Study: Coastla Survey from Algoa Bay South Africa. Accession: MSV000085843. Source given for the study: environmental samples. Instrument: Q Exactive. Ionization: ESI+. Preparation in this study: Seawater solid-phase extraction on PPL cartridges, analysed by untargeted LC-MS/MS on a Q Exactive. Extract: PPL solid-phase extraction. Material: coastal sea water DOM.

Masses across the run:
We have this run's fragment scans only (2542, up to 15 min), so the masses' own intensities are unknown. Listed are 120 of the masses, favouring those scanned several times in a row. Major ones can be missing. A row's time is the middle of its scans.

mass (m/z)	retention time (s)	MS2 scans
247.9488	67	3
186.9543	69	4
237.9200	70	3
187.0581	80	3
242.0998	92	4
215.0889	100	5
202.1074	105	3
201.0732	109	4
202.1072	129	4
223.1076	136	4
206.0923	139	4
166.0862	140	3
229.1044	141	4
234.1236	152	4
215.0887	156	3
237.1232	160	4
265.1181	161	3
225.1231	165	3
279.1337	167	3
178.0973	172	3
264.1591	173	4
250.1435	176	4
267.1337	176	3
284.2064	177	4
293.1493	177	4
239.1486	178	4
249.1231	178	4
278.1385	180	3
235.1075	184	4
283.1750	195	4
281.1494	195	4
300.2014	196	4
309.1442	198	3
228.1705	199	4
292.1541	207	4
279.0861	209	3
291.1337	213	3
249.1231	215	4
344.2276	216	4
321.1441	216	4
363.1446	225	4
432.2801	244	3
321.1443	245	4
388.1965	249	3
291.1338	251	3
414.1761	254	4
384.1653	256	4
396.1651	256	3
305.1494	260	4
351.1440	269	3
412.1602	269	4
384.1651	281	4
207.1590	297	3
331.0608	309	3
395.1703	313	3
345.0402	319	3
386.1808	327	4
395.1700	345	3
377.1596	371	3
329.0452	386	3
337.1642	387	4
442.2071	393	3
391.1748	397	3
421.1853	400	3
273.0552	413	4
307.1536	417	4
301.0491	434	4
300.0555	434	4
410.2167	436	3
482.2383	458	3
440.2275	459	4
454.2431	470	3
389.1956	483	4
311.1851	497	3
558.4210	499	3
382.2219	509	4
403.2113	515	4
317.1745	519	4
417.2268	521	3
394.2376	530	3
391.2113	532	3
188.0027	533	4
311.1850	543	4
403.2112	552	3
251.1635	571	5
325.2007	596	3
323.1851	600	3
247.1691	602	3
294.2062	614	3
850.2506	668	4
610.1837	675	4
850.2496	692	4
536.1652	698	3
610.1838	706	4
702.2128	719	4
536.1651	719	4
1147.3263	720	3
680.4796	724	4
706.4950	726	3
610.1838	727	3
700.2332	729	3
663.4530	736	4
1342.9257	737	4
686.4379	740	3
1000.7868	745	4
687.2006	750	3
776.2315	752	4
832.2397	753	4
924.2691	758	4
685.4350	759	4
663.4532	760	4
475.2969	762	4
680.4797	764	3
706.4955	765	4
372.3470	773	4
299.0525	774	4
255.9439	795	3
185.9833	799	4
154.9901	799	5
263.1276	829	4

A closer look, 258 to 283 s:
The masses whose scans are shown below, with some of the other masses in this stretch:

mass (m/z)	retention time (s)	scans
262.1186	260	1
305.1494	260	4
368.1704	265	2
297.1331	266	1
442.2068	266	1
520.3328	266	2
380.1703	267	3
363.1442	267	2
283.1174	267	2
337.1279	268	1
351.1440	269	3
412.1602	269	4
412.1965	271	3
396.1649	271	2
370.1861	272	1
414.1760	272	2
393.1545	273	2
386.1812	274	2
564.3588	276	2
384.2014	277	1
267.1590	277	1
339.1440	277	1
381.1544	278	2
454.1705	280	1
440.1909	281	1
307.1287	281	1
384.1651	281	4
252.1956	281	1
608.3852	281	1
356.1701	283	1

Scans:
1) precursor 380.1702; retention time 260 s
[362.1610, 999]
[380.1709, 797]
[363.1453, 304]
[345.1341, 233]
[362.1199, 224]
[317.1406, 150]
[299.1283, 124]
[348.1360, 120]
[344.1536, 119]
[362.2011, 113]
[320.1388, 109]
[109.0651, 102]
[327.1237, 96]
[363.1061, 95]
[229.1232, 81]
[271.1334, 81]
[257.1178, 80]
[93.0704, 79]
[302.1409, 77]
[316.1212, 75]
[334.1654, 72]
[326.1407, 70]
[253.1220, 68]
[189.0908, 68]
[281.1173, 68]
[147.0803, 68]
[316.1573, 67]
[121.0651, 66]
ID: Ion formula C19H26NO7+; adduct and structure open. Estimated probability 1.00.
Fragment ions: 93.0704 C7H9+; 109.0651 C7H9O+; 121.0651 C8H9O+; 147.0803 C10H11O+; 189.0908 C12H13O2+ loss of C7H13NO5; 229.1232 C15H17O2+ loss of C4H9NO5; 253.1220 C17H17O2+; 257.1178 C16H17O3+ loss of C3H9NO4; 271.1334 C17H19O3+ loss of C2H7NO4; 281.1173 C18H17O3+; 299.1283 C18H19O4+; 327.1237 C19H19O5+ loss of 2 H2O + NH3; 334.1654 C18H24NO5+ loss of CH2O2; 345.1341 C19H21O6+ loss of H2O + NH3; 362.1610 C19H24NO6+ loss of H2O; 380.1709 C19H26NO7+ precursor

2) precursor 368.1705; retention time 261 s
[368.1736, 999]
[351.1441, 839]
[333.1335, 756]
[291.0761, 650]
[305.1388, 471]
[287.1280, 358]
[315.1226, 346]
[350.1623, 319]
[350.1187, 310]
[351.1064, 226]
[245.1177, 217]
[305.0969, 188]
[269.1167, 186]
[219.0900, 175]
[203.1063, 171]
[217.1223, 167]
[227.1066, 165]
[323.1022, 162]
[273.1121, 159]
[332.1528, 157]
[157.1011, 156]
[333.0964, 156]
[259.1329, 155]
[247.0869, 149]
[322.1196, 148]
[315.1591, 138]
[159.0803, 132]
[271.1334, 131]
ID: Losses from the precursor: NH3 to 351.1441, H2O + NH3 to 333.1335. Small ions: 157.1011 C12H13+.

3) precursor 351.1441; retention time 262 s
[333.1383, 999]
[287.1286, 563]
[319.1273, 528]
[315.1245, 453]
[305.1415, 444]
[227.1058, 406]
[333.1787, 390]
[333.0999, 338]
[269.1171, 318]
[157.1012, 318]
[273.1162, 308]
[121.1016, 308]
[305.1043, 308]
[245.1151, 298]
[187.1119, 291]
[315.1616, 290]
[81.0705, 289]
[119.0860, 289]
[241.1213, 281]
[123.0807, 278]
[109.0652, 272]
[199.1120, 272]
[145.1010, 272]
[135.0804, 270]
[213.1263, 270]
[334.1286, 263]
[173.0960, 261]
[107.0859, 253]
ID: Losses from the precursor: 2 H2O to 315.1245, CH2O2 + H2O to 287.1286. Small ions: 157.1012 C12H13+, 119.0860 C9H11+, 109.0652 C7H9O+, 107.0859 C8H11+.

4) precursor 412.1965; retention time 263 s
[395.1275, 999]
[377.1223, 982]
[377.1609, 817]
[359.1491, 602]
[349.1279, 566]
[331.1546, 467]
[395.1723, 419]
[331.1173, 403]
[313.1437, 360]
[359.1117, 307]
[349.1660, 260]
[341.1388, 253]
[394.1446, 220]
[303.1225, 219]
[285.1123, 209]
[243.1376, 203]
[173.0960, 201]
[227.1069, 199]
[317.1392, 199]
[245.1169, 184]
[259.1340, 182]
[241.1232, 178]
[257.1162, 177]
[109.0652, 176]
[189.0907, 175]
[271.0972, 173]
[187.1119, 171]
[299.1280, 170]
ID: C20H30NO8+; most likely C20H26O8 as [M+NH4]+. No structure assigned. Estimated probability 0.95.
Fragment ions: 109.0652 C7H9O+; 187.1119 C13H15O+; 189.0907 C12H13O2+; 243.1376 C16H19O2+ loss of C4H11NO6; 245.1169 C15H17O3+ loss of C5H13NO5; 259.1340 C16H19O3+ loss of C4H11NO5; 285.1123 C17H17O4+; 299.1280 C18H19O4+; 303.1225 C17H19O5+; 313.1437 C19H21O4+; 317.1392 C18H21O5+; 331.1173 C18H19O6+; 331.1546 C19H23O5+; 341.1388 C20H21O5+; 349.1279 C18H21O7+; 359.1491 C20H23O6+ loss of 2 H2O + NH3

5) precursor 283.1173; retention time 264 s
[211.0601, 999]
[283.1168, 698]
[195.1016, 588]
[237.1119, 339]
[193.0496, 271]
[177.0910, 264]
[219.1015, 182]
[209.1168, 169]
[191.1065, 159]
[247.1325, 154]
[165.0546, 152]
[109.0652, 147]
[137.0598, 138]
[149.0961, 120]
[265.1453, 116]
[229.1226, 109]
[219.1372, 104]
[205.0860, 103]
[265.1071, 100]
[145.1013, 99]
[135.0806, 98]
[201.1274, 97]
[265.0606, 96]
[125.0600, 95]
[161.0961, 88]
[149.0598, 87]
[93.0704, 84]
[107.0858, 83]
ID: Ion formula C14H19O6+; adduct and structure open. Estimated probability 0.99.
Fragment ions: 93.0704 C7H9+ loss of C7H10O6; 107.0858 C8H11+ loss of C6H8O6; 109.0652 C7H9O+ loss of C7H10O5; 125.0600 C7H9O2+ loss of C7H10O4; 137.0598 C8H9O2+ loss of C6H10O4; 149.0598 C9H9O2+ loss of C5H10O4; 165.0546 C9H9O3+ loss of C5H10O3; 177.0910 C11H13O2+ loss of C3H6O4; 191.1065 C12H15O2+ loss of C2H4O4; 193.0496 C10H9O4+ loss of C4H10O2; 195.1016 C11H15O3+ loss of C3H4O3; 205.0860 C12H13O3+ loss of C2H6O3; 209.1168 C12H17O3+ loss of C2H2O3; 211.0601 C10H11O5+ loss of C4H8O; 219.1015 C13H15O3+ loss of CH2O2 + H2O; 237.1119 C13H17O4+ loss of CH2O2; 265.1071 C14H17O5+ loss of H2O; 283.1168 C14H19O6+ precursor
Candidates for C14H18O6 [M+H]+, with the chance of each: CC1CCC2C(=O)C(=O)OC3OC4(C)CCC1C32OO4: 0.10; other: 0.90

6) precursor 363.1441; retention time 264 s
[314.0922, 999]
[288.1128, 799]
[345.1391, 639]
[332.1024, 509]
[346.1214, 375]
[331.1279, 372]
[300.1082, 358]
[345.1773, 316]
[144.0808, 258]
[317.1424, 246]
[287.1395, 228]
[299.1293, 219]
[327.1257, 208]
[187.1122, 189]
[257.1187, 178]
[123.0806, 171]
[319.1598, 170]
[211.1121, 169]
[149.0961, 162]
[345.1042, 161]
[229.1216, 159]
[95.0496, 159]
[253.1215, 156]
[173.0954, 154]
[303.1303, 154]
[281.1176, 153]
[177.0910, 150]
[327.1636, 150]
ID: Losses from the precursor: CH5N to 332.1024, CH2O2 + H2O to 299.1293, C2H5NO2 to 288.1128, C6H8O6 to 187.1122. Small ions: 144.0808 C10H10N+, 95.0496 C6H7O+.

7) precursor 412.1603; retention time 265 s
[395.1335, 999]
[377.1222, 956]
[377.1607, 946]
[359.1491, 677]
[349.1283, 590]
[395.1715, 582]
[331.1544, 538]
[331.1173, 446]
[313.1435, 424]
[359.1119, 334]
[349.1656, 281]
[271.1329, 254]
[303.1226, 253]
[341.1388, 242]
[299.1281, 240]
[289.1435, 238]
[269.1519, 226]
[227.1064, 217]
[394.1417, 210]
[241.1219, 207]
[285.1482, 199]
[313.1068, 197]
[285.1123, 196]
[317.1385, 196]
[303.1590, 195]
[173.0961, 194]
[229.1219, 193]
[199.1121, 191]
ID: C19H26NO9+; most likely C19H22O9 as [M+NH4]+. No structure assigned. Estimated probability 0.88.
Fragment ions: 199.1121 C14H15O+; 227.1064 C15H15O2+ loss of C4H11NO7; 229.1219 C15H17O2+ loss of C4H9NO7; 241.1219 C16H17O2+ loss of C3H9NO7; 271.1329 C17H19O3+ loss of C2H7NO6; 285.1123 C17H17O4+; 285.1482 C18H21O3+ loss of CH5NO6; 289.1435 C17H21O4+ loss of C2H5NO5; 299.1281 C18H19O4+; 303.1226 C17H19O5+ loss of C2H7NO4; 303.1590 C18H23O4+ loss of CH3NO5; 313.1068 C18H17O5+; 317.1385 C18H21O5+ loss of CH5NO4; 331.1173 C18H19O6+; 349.1283 C18H21O7+ loss of CH5NO2; 359.1119 C19H19O7+ loss of 2 H2O + NH3; 377.1222 C19H21O8+ loss of H2O + NH3; 395.1335 C19H23O9+ loss of NH3

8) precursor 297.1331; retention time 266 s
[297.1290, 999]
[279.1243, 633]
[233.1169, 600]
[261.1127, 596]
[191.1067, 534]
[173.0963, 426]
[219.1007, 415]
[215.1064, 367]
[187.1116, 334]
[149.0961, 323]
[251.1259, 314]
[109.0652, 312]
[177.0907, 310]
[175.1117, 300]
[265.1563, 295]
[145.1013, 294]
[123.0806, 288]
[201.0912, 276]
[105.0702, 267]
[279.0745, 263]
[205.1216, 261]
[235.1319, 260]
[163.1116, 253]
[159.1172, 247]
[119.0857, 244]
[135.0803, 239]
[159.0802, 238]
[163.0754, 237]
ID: C15H21O6+; most likely C15H20O6 as [M+H]+. No structure assigned. Estimated probability 0.94.
Fragment ions: 105.0702 C8H9+ loss of C7H12O6; 109.0652 C7H9O+ loss of C8H12O5; 119.0857 C9H11+ loss of C6H10O6; 159.0802 C11H11O+ loss of C4H10O5; 163.0754 C10H11O2+ loss of C5H10O4; 163.1116 C11H15O+ loss of C4H6O5; 175.1117 C12H15O+ loss of C3H6O5; 177.0907 C11H13O2+ loss of C4H8O4; 187.1116 C13H15O+ loss of C2H6O5; 191.1067 C12H15O2+ loss of C3H6O4; 201.0912 C13H13O2+; 205.1216 C13H17O2+ loss of C2H4O4; 215.1064 C14H15O2+; 219.1007 C13H15O3+ loss of C2H6O3; 233.1169 C14H17O3+ loss of CH2O2 + H2O; 261.1127 C15H17O4+ loss of 2 H2O

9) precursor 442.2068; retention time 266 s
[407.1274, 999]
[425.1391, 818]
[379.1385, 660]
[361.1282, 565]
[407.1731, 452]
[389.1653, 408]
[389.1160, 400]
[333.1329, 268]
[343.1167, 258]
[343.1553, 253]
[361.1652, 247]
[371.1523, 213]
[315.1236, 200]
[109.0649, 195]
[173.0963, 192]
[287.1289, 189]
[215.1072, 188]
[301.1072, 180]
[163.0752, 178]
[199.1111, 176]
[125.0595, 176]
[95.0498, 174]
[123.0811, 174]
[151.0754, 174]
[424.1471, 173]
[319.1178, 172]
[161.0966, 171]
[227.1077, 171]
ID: Small ions: 151.0754 C9H11O2+, 125.0595 C7H9O2+, 109.0649 C7H9O+.

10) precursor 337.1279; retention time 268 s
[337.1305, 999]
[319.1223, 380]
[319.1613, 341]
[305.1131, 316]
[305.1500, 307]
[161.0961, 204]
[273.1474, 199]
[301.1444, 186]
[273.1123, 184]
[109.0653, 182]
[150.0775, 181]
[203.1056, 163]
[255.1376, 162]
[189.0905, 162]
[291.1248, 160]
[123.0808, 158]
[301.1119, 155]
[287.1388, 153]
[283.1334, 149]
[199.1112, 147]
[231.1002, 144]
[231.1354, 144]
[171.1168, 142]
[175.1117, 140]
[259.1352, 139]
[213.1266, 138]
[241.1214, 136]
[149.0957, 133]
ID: Likely calcium adduct ion: CaC14H26O5Na+. Estimated probability 0.55.

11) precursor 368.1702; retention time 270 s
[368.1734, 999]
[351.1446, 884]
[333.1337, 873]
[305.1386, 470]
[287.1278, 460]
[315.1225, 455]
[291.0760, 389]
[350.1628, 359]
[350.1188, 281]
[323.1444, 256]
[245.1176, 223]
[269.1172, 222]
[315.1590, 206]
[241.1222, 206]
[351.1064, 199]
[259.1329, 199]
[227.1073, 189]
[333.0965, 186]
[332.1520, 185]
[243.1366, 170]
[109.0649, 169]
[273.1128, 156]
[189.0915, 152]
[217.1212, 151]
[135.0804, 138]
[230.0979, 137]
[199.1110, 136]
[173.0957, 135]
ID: Losses from the precursor: NH3 to 351.1446, H2O + NH3 to 333.1337. Candidate ion formulas, none certain: C18H26NO7+, score 0.85. If C18H26NO7+: peaks explained: 351.1446 C18H23O7+, 333.1337 C18H21O6+, 315.1225 C18H19O5+, 305.1386 C17H21O5+, 287.1278 C17H19O4+, 273.1128 C16H17O4+, 269.1172 C17H17O3+, 259.1329 C16H19O3+, 245.1176 C15H17O3+, 241.1222 C16H17O2+, 227.1073 C15H15O2+, 199.1110 C14H15O+, 189.0915 C12H13O2+, 109.0649 C7H9O+.

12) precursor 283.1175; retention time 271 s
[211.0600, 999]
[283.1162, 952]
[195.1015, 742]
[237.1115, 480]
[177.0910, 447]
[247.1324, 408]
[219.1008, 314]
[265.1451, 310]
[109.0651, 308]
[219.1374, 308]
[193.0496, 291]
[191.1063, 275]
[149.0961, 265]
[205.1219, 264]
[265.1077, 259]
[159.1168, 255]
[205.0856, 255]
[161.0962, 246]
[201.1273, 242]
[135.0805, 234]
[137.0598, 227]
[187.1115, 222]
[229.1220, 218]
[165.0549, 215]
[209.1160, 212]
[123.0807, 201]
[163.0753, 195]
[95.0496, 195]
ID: Ion formula C14H19O6+; adduct and structure open. Estimated probability 0.99.
Fragment ions: 95.0496 C6H7O+ loss of C8H12O5; 109.0651 C7H9O+ loss of C7H10O5; 137.0598 C8H9O2+ loss of C6H10O4; 163.0753 C10H11O2+ loss of C4H8O4; 165.0549 C9H9O3+ loss of C5H10O3; 177.0910 C11H13O2+ loss of C3H6O4; 187.1115 C13H15O+ loss of CH4O5; 191.1063 C12H15O2+ loss of C2H4O4; 193.0496 C10H9O4+ loss of C4H10O2; 195.1015 C11H15O3+ loss of C3H4O3; 205.0856 C12H13O3+ loss of C2H6O3; 205.1219 C13H17O2+ loss of CH2O4; 211.0600 C10H11O5+ loss of C4H8O; 219.1008 C13H15O3+ loss of CH2O2 + H2O; 237.1115 C13H17O4+ loss of CH2O2; 265.1077 C14H17O5+ loss of H2O; 283.1162 C14H19O6+ precursor
Candidates for C14H18O6 [M+H]+, with the chance of each: CC1CCC2C(=O)C(=O)OC3OC4(C)CCC1C32OO4: 0.10; other: 0.90

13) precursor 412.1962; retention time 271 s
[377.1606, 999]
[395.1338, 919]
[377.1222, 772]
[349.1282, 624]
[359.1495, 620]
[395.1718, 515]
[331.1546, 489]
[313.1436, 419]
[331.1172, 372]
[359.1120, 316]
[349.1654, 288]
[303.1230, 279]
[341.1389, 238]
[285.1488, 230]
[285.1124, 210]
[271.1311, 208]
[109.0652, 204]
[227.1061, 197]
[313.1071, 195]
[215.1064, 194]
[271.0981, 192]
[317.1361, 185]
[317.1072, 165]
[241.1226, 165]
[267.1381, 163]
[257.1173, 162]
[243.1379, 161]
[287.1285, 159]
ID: C20H30NO8+; most likely C20H26O8 as [M+NH4]+. No structure assigned. Estimated probability 0.96.
Fragment ions: 109.0652 C7H9O+; 215.1064 C14H15O2+ loss of C6H15NO6; 243.1379 C16H19O2+ loss of C4H11NO6; 267.1381 C18H19O2+; 285.1124 C17H17O4+; 285.1488 C18H21O3+; 287.1285 C17H19O4+; 303.1230 C17H19O5+; 313.1071 C18H17O5+; 313.1436 C19H21O4+; 331.1172 C18H19O6+; 331.1546 C19H23O5+; 341.1389 C20H21O5+; 349.1282 C18H21O7+; 349.1654 C19H25O6+ loss of CH5NO2; 359.1495 C20H23O6+ loss of 2 H2O + NH3; 377.1606 C20H25O7+ loss of H2O + NH3

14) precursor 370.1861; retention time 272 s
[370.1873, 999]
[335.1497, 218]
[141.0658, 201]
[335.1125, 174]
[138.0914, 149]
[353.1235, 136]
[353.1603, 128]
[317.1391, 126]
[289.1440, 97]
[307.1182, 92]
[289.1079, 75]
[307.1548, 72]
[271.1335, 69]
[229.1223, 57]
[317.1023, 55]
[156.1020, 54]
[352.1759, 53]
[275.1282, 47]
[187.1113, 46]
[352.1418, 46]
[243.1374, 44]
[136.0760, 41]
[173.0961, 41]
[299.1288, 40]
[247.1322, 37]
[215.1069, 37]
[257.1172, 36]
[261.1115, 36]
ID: Ion formula C18H28NO7+; adduct and structure open. Estimated probability 0.99.
Fragment ions: 156.1020 C8H14NO2+; 187.1113 C13H15O+ loss of C5H13NO6; 229.1223 C15H17O2+; 243.1374 C16H19O2+; 247.1322 C15H19O3+ loss of C3H9NO4; 257.1172 C16H17O3+; 261.1115 C15H17O4+; 271.1335 C17H19O3+; 275.1282 C16H19O4+; 289.1079 C16H17O5+; 289.1440 C17H21O4+; 299.1288 C18H19O4+; 307.1182 C16H19O6+; 307.1548 C17H23O5+ loss of CH5NO2; 317.1391 C18H21O5+ loss of 2 H2O + NH3; 335.1497 C18H23O6+ loss of H2O + NH3; 352.1759 C18H26NO6+ loss of H2O; 353.1603 C18H25O7+ loss of NH3; 370.1873 C18H28NO7+ precursor

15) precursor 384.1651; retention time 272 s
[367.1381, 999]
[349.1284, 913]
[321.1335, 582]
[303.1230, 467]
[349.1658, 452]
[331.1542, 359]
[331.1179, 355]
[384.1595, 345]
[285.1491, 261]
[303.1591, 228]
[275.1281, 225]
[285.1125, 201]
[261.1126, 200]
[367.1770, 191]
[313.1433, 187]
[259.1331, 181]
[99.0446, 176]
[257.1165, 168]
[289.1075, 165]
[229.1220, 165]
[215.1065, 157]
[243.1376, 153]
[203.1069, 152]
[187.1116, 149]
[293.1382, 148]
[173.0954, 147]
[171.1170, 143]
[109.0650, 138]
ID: C18H26NO8+; most likely C18H22O8 as [M+NH4]+. No structure assigned. Estimated probability 0.95.
Fragment ions: 99.0446 C5H7O2+; 109.0650 C7H9O+; 171.1170 C13H15+; 187.1116 C13H15O+ loss of C5H11NO7; 203.1069 C13H15O2+ loss of C5H11NO6; 215.1065 C14H15O2+ loss of C4H11NO6; 229.1220 C15H17O2+ loss of C3H9NO6; 243.1376 C16H19O2+ loss of C2H7NO6; 257.1165 C16H17O3+; 259.1331 C16H19O3+ loss of C2H7NO5; 261.1126 C15H17O4+ loss of C3H9NO4; 275.1281 C16H19O4+ loss of C2H7NO4; 285.1125 C17H17O4+; 289.1075 C16H17O5+; 293.1382 C16H21O5+ loss of C2H5NO3; 303.1230 C17H19O5+; 321.1335 C17H21O6+ loss of CH5NO2; 331.1179 C18H19O6+ loss of 2 H2O + NH3; 349.1284 C18H21O7+ loss of H2O + NH3; 367.1381 C18H23O8+ loss of NH3

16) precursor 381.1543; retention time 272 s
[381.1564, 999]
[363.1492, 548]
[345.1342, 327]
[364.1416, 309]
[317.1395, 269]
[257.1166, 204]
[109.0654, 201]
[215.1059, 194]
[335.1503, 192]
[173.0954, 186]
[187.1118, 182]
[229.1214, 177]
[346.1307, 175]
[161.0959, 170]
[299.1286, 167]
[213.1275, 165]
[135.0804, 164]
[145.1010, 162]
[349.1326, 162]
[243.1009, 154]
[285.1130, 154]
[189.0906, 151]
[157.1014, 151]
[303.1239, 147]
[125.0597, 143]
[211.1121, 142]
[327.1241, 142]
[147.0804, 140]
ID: Ion formula C19H25O8+; adduct and structure open. Estimated probability 0.90.
Fragment ions: 109.0654 C7H9O+; 125.0597 C7H9O2+; 147.0804 C10H11O+; 157.1014 C12H13+; 187.1118 C13H15O+ loss of C6H10O7; 189.0906 C12H13O2+ loss of C7H12O6; 211.1121 C15H15O+ loss of C4H10O7; 213.1275 C15H17O+ loss of C4H8O7; 215.1059 C14H15O2+ loss of C5H10O6; 229.1214 C15H17O2+ loss of C4H8O6; 243.1009 C15H15O3+ loss of C4H10O5; 257.1166 C16H17O3+ loss of C3H8O5; 285.1130 C17H17O4+; 299.1286 C18H19O4+; 345.1342 C19H21O6+ loss of 2 H2O; 381.1564 C19H25O8+ precursor

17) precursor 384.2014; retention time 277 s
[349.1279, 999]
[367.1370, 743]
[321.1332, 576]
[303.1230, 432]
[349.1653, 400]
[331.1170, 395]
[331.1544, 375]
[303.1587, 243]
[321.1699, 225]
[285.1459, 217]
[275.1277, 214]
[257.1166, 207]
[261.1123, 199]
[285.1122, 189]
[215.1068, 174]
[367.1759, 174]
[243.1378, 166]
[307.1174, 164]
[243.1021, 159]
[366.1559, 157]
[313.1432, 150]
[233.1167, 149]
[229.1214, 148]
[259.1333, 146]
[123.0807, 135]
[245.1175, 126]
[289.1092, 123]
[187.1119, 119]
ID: C19H30NO7+; most likely C19H26O7 as [M+NH4]+. No structure assigned. Estimated probability 0.97.
Fragment ions: 187.1119 C13H15O+ loss of C6H15NO6; 233.1167 C14H17O3+ loss of C5H13NO4; 243.1378 C16H19O2+; 257.1166 C16H17O3+; 259.1333 C16H19O3+; 275.1277 C16H19O4+; 285.1122 C17H17O4+; 303.1230 C17H19O5+; 303.1587 C18H23O4+; 307.1174 C16H19O6+; 313.1432 C19H21O4+; 321.1332 C17H21O6+; 321.1699 C18H25O5+ loss of CH5NO2; 331.1544 C19H23O5+ loss of 2 H2O + NH3; 349.1653 C19H25O6+ loss of H2O + NH3; 367.1759 C19H27O7+ loss of NH3

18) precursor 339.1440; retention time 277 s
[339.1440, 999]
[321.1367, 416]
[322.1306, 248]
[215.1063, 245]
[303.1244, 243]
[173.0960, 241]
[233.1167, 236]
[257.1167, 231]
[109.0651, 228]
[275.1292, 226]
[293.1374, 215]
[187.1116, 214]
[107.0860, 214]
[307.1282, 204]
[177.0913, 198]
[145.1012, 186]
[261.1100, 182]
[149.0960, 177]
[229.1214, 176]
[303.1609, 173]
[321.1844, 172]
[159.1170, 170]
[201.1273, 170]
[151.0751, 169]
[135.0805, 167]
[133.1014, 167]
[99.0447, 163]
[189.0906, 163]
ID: Tentative composition C17H23O7+. Estimated probability 0.63.
Fragment ions: 99.0447 C5H7O2+; 107.0860 C8H11+; 109.0651 C7H9O+; 151.0751 C9H11O2+ loss of C8H12O5; 177.0913 C11H13O2+ loss of C6H10O5; 187.1116 C13H15O+ loss of C4H8O6; 189.0906 C12H13O2+ loss of C5H10O5; 201.1273 C14H17O+ loss of C3H6O6; 215.1063 C14H15O2+ loss of C3H8O5; 233.1167 C14H17O3+ loss of C3H6O4; 257.1167 C16H17O3+; 339.1440 C17H23O7+ precursor

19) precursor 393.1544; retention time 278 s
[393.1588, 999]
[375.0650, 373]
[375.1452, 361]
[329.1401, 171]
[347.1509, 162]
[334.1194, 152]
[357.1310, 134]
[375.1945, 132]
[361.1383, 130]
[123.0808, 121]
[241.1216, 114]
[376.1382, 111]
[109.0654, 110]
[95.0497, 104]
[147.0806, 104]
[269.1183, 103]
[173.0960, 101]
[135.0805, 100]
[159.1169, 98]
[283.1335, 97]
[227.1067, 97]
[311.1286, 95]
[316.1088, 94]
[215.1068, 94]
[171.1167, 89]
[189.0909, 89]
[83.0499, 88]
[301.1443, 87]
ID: Losses from the precursor: H2O to 375.1452. Small ions: 171.1167 C13H15+.

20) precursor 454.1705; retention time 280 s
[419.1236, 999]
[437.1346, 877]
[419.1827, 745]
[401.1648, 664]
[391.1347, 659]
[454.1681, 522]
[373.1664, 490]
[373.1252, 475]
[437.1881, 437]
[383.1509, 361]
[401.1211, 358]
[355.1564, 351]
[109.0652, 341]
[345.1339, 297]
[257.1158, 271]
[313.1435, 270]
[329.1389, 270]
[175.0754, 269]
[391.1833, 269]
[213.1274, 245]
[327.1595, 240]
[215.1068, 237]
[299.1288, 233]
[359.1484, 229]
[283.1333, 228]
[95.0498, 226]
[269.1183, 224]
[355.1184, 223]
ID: Small ions: 109.0652 C7H9O+.

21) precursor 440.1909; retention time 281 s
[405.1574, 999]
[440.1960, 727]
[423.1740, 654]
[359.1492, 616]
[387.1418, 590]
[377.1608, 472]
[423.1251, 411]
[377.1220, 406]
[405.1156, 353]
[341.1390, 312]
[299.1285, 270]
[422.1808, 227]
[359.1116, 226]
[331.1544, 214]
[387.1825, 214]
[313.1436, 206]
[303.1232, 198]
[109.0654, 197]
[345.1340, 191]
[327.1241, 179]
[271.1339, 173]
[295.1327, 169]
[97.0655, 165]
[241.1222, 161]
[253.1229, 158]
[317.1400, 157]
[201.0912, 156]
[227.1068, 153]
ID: Losses from the precursor: H2O to 422.1808. Small ions: 109.0654 C7H9O+.

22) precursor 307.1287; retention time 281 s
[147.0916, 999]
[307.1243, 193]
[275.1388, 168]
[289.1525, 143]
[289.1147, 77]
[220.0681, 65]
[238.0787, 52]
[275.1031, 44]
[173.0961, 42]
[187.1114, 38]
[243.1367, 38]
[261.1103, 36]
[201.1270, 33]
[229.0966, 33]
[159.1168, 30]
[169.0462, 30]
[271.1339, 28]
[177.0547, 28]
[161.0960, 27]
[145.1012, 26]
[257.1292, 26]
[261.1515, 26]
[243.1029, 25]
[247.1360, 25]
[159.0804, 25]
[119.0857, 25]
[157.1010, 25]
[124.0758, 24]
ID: Tentative composition C15H19N2O5+. Estimated probability 0.56.
Fragment ions: 147.0916 C9H11N2+ loss of C6H8O5; 275.1031 C14H15N2O4+ loss of CH4O

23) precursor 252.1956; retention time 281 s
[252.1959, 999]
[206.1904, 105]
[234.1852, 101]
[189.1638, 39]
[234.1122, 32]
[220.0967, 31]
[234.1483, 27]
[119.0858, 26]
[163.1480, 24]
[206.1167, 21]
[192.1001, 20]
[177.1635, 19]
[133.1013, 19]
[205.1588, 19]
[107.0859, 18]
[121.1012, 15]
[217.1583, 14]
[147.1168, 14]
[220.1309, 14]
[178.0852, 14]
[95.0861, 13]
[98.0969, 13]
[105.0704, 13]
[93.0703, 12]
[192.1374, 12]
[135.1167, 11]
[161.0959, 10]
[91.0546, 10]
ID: Ion formula C15H26NO2+; adduct and structure open. Estimated probability 1.00.
Fragment ions: 91.0546 C7H7+ loss of C8H19NO2; 93.0703 C7H9+ loss of C8H17NO2; 95.0861 C7H11+ loss of C8H15NO2; 98.0969 C6H12N+ loss of C9H14O2; 105.0704 C8H9+ loss of C7H17NO2; 107.0859 C8H11+ loss of C7H15NO2; 119.0858 C9H11+ loss of C6H15NO2; 135.1167 C10H15+ loss of C5H11NO2; 147.1168 C11H15+ loss of C4H11NO2; 163.1480 C12H19+ loss of C3H7NO2; 177.1635 C13H21+ loss of C2H5NO2; 189.1638 C14H21+ loss of CH5NO2; 205.1588 C14H21O+ loss of CH5NO; 206.1904 C14H24N+ loss of CH2O2; 217.1583 C15H21O+ loss of H2O + NH3; 234.1852 C15H24NO+ loss of H2O; 252.1959 C15H26NO2+ precursor

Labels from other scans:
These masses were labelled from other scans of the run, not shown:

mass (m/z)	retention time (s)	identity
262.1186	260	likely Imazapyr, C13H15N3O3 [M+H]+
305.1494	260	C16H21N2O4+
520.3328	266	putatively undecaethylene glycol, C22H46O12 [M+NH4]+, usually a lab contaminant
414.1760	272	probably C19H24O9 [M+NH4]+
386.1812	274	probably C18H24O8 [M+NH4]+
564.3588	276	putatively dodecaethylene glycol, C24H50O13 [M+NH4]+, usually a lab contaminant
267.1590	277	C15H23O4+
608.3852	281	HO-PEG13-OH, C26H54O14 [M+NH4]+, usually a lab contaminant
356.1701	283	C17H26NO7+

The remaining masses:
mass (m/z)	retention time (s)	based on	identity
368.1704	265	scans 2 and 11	no label
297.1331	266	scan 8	probably C15H20O6 [M+H]+
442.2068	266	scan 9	no label
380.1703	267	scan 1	C19H26NO7+
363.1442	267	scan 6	no label
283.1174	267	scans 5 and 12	C14H19O6+
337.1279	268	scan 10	probably a calcium adduct ion
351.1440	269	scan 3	no label
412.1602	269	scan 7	probably C19H22O9 [M+NH4]+
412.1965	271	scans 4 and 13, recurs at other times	probably C20H26O8 [M+NH4]+ (perhaps background, or a peak's tail)
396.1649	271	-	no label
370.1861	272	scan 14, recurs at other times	C18H28NO7+ (perhaps background, or a peak's tail)
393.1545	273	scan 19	no label
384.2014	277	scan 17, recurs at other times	probably C19H26O7 [M+NH4]+ (perhaps background, or a peak's tail)
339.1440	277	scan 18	tentatively C17H23O7+
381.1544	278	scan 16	C19H25O8+
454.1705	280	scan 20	no label
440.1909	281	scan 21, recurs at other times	no label (perhaps background, or a peak's tail)
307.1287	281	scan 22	tentatively C15H19N2O5+
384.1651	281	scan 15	probably C18H22O8 [M+NH4]+
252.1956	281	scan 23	C15H26NO2+